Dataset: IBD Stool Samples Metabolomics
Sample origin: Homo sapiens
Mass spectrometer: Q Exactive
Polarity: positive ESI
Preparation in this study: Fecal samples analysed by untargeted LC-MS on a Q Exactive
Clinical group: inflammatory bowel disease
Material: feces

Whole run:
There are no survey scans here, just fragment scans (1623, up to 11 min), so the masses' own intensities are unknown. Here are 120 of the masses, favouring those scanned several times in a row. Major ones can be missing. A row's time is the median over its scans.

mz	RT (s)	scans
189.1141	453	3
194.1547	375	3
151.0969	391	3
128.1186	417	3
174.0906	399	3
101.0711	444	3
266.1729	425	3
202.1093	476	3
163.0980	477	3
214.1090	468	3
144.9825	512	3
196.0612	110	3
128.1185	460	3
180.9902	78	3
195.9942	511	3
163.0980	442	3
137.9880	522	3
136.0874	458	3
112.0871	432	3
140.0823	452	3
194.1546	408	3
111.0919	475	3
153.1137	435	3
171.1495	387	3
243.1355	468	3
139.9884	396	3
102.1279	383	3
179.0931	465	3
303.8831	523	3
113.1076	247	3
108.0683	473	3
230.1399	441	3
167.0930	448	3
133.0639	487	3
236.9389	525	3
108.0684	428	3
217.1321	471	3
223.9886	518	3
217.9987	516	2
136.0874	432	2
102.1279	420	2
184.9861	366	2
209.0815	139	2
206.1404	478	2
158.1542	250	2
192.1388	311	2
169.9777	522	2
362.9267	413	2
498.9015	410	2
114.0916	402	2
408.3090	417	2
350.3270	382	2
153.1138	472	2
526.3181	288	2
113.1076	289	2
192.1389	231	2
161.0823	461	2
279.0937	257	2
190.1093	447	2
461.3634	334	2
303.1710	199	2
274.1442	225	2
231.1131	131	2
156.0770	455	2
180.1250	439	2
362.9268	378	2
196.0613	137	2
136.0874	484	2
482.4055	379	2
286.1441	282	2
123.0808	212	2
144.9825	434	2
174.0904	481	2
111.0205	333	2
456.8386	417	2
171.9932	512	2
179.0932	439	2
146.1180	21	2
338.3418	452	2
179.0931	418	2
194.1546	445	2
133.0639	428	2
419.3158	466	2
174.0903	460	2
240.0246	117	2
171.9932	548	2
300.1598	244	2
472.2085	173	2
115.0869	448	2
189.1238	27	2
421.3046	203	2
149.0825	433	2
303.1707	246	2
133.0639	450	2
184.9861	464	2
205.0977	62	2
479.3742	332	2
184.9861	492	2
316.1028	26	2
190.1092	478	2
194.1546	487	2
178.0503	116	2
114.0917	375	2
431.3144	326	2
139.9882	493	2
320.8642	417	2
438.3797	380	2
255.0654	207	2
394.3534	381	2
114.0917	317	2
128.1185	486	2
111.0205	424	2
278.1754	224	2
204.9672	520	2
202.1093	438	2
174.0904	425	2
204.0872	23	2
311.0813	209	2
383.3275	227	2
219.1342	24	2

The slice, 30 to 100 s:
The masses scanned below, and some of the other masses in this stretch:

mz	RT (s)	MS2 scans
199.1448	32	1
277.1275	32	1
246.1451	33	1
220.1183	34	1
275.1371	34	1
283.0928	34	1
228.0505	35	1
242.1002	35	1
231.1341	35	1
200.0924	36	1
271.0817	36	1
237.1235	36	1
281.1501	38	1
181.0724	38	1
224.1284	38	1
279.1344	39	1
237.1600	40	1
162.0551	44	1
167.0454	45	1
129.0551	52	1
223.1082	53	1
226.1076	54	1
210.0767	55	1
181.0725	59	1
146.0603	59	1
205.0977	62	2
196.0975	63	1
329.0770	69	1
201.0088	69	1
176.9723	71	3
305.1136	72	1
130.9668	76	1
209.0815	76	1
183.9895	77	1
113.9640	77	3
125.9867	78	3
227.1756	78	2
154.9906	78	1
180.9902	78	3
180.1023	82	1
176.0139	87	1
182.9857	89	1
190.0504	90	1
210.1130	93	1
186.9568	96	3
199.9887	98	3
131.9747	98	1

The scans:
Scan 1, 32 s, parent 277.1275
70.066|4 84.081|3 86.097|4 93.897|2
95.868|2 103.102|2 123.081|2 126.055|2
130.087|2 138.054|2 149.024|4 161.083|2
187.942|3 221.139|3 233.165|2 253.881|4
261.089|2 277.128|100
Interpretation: Composition C11H18N4NaO3+; not identified further. Another ion of the same compound would help confirm this. (p = 0.94).
Peak formulas, by exact mass:
  277.128 precursor
  161.083 C8H9N4+
  149.024 C8H5O3+
  138.054 C5H6N4O+•
  130.087 C6H12NO2+
  126.055 C6H8NO2+
  123.081 C8H11O+
  86.097 C5H12N+
  84.081 C5H10N+
  70.066 C4H8N+

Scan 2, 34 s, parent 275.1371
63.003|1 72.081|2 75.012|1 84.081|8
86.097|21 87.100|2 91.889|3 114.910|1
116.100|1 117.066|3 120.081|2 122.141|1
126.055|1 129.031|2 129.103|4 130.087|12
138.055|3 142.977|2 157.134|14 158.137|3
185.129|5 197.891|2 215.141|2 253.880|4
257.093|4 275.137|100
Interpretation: Tentatively N-(4-aminobutyl)-3-(3,4-dihydroxyphenyl)propanimidic acid, NCCCCNC(=O)CCc1ccc(O)c(O)c1 (C13H20N2O3, [M+Na]+). (p = 0.67). Class: Phenols. Another ion of the same compound would help confirm this.
Peak formulas, by exact mass:
  275.137 precursor
  185.129 C9H17N2O2+ loss of C4H3NaO
  157.134 C8H17N2O+
  138.055 C7H8NO2+
  130.087 C6H12NO2+
  129.103 C6H13N2O+
  129.031 C7H6NaO+
  126.055 C6H8NO2+
  120.081 C8H10N+
  117.066 C4H9N2O2+
  86.097 C5H12N+
  84.081 C5H10N+
  72.081 C4H10N+

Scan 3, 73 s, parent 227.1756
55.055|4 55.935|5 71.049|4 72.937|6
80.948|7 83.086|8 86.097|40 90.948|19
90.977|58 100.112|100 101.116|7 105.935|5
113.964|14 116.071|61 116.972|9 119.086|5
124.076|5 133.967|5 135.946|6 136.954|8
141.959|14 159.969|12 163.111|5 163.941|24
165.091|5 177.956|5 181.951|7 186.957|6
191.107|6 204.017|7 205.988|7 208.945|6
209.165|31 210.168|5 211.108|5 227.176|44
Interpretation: Composition C12H23N2O2+; not identified further. A better scan would help confirm this. (p = 0.95).
Peak formulas, by exact mass:
  227.176 precursor
  209.165 C12H21N2O+ loss of H2O
  163.111 C11H15O+
  124.076 C7H10NO+
  119.086 C9H11+
  116.071 C5H10NO2+
  100.112 C6H14N+
  86.097 C5H12N+
  83.086 C6H11+
  71.049 C4H7O+
  55.055 C4H7+

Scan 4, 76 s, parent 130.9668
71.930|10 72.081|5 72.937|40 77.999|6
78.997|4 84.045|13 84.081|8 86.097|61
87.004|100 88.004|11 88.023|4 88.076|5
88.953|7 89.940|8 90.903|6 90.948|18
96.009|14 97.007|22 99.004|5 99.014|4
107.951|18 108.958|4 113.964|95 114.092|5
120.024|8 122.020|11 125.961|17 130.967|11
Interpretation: Probably not a sample metabolite as such: iron adduct ion, FeC2H5NO2+. (p = 0.97)

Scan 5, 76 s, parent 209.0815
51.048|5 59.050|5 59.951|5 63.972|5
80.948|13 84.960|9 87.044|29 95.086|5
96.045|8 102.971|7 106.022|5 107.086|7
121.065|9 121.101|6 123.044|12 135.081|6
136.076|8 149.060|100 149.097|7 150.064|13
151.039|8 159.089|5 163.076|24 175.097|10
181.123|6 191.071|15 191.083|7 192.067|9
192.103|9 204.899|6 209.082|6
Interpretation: C11H13O4+; most likely C11H12O4 as [M+H]+. No structure assigned. (p = 0.77).
Peak formulas, by exact mass:
  209.082 precursor
  191.071 C11H11O3+ loss of H2O
  163.076 C10H11O2+ loss of CH2O2
  151.039 C8H7O3+ loss of C3H6O
  149.060 C9H9O2+ loss of C2H4O2
  135.081 C9H11O+ loss of C2H2O3
  123.044 C7H7O2+ loss of C4H6O2
  121.101 C9H13+ loss of C2O4
  121.065 C8H9O+ loss of C3H4O3
  107.086 C8H11+
  95.086 C7H11+
  87.044 C4H7O2+
  59.050 C3H7O+

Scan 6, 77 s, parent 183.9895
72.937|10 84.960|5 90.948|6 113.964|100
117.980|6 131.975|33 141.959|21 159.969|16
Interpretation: Likely inorganic or metal-containing ion. (p = 0.80)

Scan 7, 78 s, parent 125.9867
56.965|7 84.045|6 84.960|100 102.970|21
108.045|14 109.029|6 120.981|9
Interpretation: Probably not a sample metabolite as such: calcium adduct ion, CaC3H4NO2+. (p = 0.65)

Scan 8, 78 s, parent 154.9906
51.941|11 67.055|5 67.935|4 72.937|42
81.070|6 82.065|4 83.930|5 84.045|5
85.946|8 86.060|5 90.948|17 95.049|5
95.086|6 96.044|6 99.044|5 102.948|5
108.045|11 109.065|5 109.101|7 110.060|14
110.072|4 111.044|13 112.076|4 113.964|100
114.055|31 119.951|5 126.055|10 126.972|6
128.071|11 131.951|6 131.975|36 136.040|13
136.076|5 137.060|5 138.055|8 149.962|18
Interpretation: Probably not a sample metabolite as such: iron adduct ion, FeC4H7N2O+. (p = 0.97)

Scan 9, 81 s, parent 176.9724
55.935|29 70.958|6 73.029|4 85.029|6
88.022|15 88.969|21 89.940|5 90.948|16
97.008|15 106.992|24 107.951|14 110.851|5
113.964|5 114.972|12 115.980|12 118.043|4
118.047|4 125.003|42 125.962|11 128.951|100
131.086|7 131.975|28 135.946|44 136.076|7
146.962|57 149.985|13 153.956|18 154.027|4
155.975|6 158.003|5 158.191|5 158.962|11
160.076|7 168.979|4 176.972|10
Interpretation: Likely inorganic or metal-containing ion. (p = 0.80)

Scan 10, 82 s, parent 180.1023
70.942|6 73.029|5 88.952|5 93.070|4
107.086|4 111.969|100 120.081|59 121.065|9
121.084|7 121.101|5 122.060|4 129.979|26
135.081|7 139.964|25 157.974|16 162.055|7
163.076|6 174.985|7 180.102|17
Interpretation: C10H13NO2, seen as [M+H]+; assigned to Methyl l-phenylalaninate, COC(=O)C(N)Cc1ccccc1. Some main peaks are unassigned, so the spectrum may be mixed.

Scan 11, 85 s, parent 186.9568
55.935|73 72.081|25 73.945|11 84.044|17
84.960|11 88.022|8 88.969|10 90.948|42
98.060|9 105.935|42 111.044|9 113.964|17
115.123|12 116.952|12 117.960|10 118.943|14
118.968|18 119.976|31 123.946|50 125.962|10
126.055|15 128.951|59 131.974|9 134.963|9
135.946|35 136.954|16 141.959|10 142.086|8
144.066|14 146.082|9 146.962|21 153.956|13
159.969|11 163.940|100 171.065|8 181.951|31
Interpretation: Likely inorganic or metal-containing ion. (p = 0.80)

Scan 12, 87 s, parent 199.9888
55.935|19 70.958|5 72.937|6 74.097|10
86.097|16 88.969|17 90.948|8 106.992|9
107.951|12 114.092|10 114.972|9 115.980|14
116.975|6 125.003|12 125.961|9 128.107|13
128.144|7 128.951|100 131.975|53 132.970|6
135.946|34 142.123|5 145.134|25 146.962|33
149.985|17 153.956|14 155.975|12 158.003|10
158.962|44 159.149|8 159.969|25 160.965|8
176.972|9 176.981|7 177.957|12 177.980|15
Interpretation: Likely inorganic or metal-containing ion. (p = 0.80)

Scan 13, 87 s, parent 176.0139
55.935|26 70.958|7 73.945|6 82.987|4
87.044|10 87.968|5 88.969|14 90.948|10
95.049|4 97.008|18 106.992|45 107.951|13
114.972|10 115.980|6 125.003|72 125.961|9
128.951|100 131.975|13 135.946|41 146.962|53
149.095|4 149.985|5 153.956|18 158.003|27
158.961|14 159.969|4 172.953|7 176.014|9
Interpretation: Likely inorganic or metal-containing ion. A better scan would help confirm this. (p = 0.78)

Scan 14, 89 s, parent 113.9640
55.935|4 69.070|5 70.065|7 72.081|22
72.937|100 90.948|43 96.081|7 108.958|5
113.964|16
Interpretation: Probably not a sample metabolite as such: iron adduct ion, FeC2H4NO+. (p = 0.97)

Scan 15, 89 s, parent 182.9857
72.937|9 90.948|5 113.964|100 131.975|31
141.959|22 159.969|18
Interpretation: Likely inorganic or metal-containing ion. (p = 0.80)

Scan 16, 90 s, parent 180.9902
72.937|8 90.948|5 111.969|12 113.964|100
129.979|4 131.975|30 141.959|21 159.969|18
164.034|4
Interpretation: Likely inorganic or metal-containing ion. (p = 0.80)

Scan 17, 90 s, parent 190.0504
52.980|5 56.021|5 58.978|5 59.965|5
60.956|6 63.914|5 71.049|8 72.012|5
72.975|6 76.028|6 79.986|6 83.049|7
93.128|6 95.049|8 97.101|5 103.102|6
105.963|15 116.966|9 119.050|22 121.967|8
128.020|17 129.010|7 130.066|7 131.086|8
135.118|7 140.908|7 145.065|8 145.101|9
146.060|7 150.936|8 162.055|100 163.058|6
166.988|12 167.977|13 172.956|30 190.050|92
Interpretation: C10H8NO3+; most likely C10H7NO3 as [M+H]+. No structure assigned. (p = 0.85).
Ranked candidates for C10H7NO3 [M+H]+:
  Kynurenic acid, O=C(O)c1cc(=O)c2ccccc2[nH]1: 0.36
  (4-oxoquinolin-1-yl) formate, O=COn1ccc(=O)c2ccccc21: 0.05
  8-hydroxyisoquinoline-3-carboxylic acid, O=C(O)c1cc2cccc(O)c2cn1: 0.05
  none of these: 0.54
Peak formulas, by exact mass:
  190.050 precursor
  162.055 C9H8NO2+ loss of CO
  146.060 C9H8NO+ loss of CO2
  119.050 C8H7O+ loss of C2HNO2

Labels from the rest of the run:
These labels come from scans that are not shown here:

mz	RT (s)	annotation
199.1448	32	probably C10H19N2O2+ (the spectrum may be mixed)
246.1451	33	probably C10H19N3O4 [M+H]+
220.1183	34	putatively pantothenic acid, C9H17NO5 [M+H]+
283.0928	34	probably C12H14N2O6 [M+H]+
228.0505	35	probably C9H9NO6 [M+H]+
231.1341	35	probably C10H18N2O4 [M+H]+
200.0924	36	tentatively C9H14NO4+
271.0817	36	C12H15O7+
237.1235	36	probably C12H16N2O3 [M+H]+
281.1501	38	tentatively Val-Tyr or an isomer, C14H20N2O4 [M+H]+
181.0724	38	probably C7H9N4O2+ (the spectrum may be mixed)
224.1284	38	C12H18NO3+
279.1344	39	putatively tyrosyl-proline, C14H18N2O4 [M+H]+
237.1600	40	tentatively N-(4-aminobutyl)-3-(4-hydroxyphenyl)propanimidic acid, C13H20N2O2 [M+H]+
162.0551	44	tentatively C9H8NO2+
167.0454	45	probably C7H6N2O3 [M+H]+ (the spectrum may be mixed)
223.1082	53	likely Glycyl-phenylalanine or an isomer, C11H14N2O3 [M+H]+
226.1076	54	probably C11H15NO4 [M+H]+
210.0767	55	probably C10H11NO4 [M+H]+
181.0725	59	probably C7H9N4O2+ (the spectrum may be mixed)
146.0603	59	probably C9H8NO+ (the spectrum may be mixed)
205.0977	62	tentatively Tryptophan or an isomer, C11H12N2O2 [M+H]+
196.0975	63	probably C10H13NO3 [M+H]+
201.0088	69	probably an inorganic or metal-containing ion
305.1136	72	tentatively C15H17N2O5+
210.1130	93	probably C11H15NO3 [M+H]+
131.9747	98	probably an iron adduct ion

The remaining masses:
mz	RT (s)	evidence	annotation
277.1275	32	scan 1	probably C11H18N4NaO3+
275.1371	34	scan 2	tentatively N-(4-aminobutyl)-3-(3,4-dihydroxyphenyl)propanimidic acid, C13H20N2O3 [M+Na]+
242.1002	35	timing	probably [M+Na]+ of the molecule that gives 220.1183 (putatively pantothenic acid)
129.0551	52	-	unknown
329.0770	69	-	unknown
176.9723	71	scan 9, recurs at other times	probably an inorganic or metal-containing ion (perhaps background, or a peak's tail)
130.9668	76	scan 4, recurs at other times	probably an iron adduct ion (perhaps background, or a peak's tail)
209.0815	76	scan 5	probably C11H12O4 [M+H]+
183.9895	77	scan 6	probably an inorganic or metal-containing ion
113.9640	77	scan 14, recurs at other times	probably an iron adduct ion (perhaps background, or a peak's tail)
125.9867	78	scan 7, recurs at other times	probably a calcium adduct ion (perhaps background, or a peak's tail)
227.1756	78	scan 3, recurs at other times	probably C12H23N2O2+ (perhaps background, or a peak's tail)
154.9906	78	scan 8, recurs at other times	probably an iron adduct ion (perhaps background, or a peak's tail)
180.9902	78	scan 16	probably an inorganic or metal-containing ion
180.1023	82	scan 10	likely Methyl l-phenylalaninate, C10H13NO2 [M+H]+ (the spectrum may be mixed)
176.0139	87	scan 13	probably an inorganic or metal-containing ion
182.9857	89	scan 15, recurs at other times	probably an inorganic or metal-containing ion (perhaps background, or a peak's tail)
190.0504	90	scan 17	probably C10H7NO3 [M+H]+
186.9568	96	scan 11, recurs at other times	probably an inorganic or metal-containing ion (perhaps background, or a peak's tail)
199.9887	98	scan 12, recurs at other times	probably an inorganic or metal-containing ion (perhaps background, or a peak's tail)

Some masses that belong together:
- At 34 s, 2 masses probably come from one molecule, putatively pantothenic acid (C9H17NO5): 220.1183 [M+H]+ and 242.1002 [M+Na]+.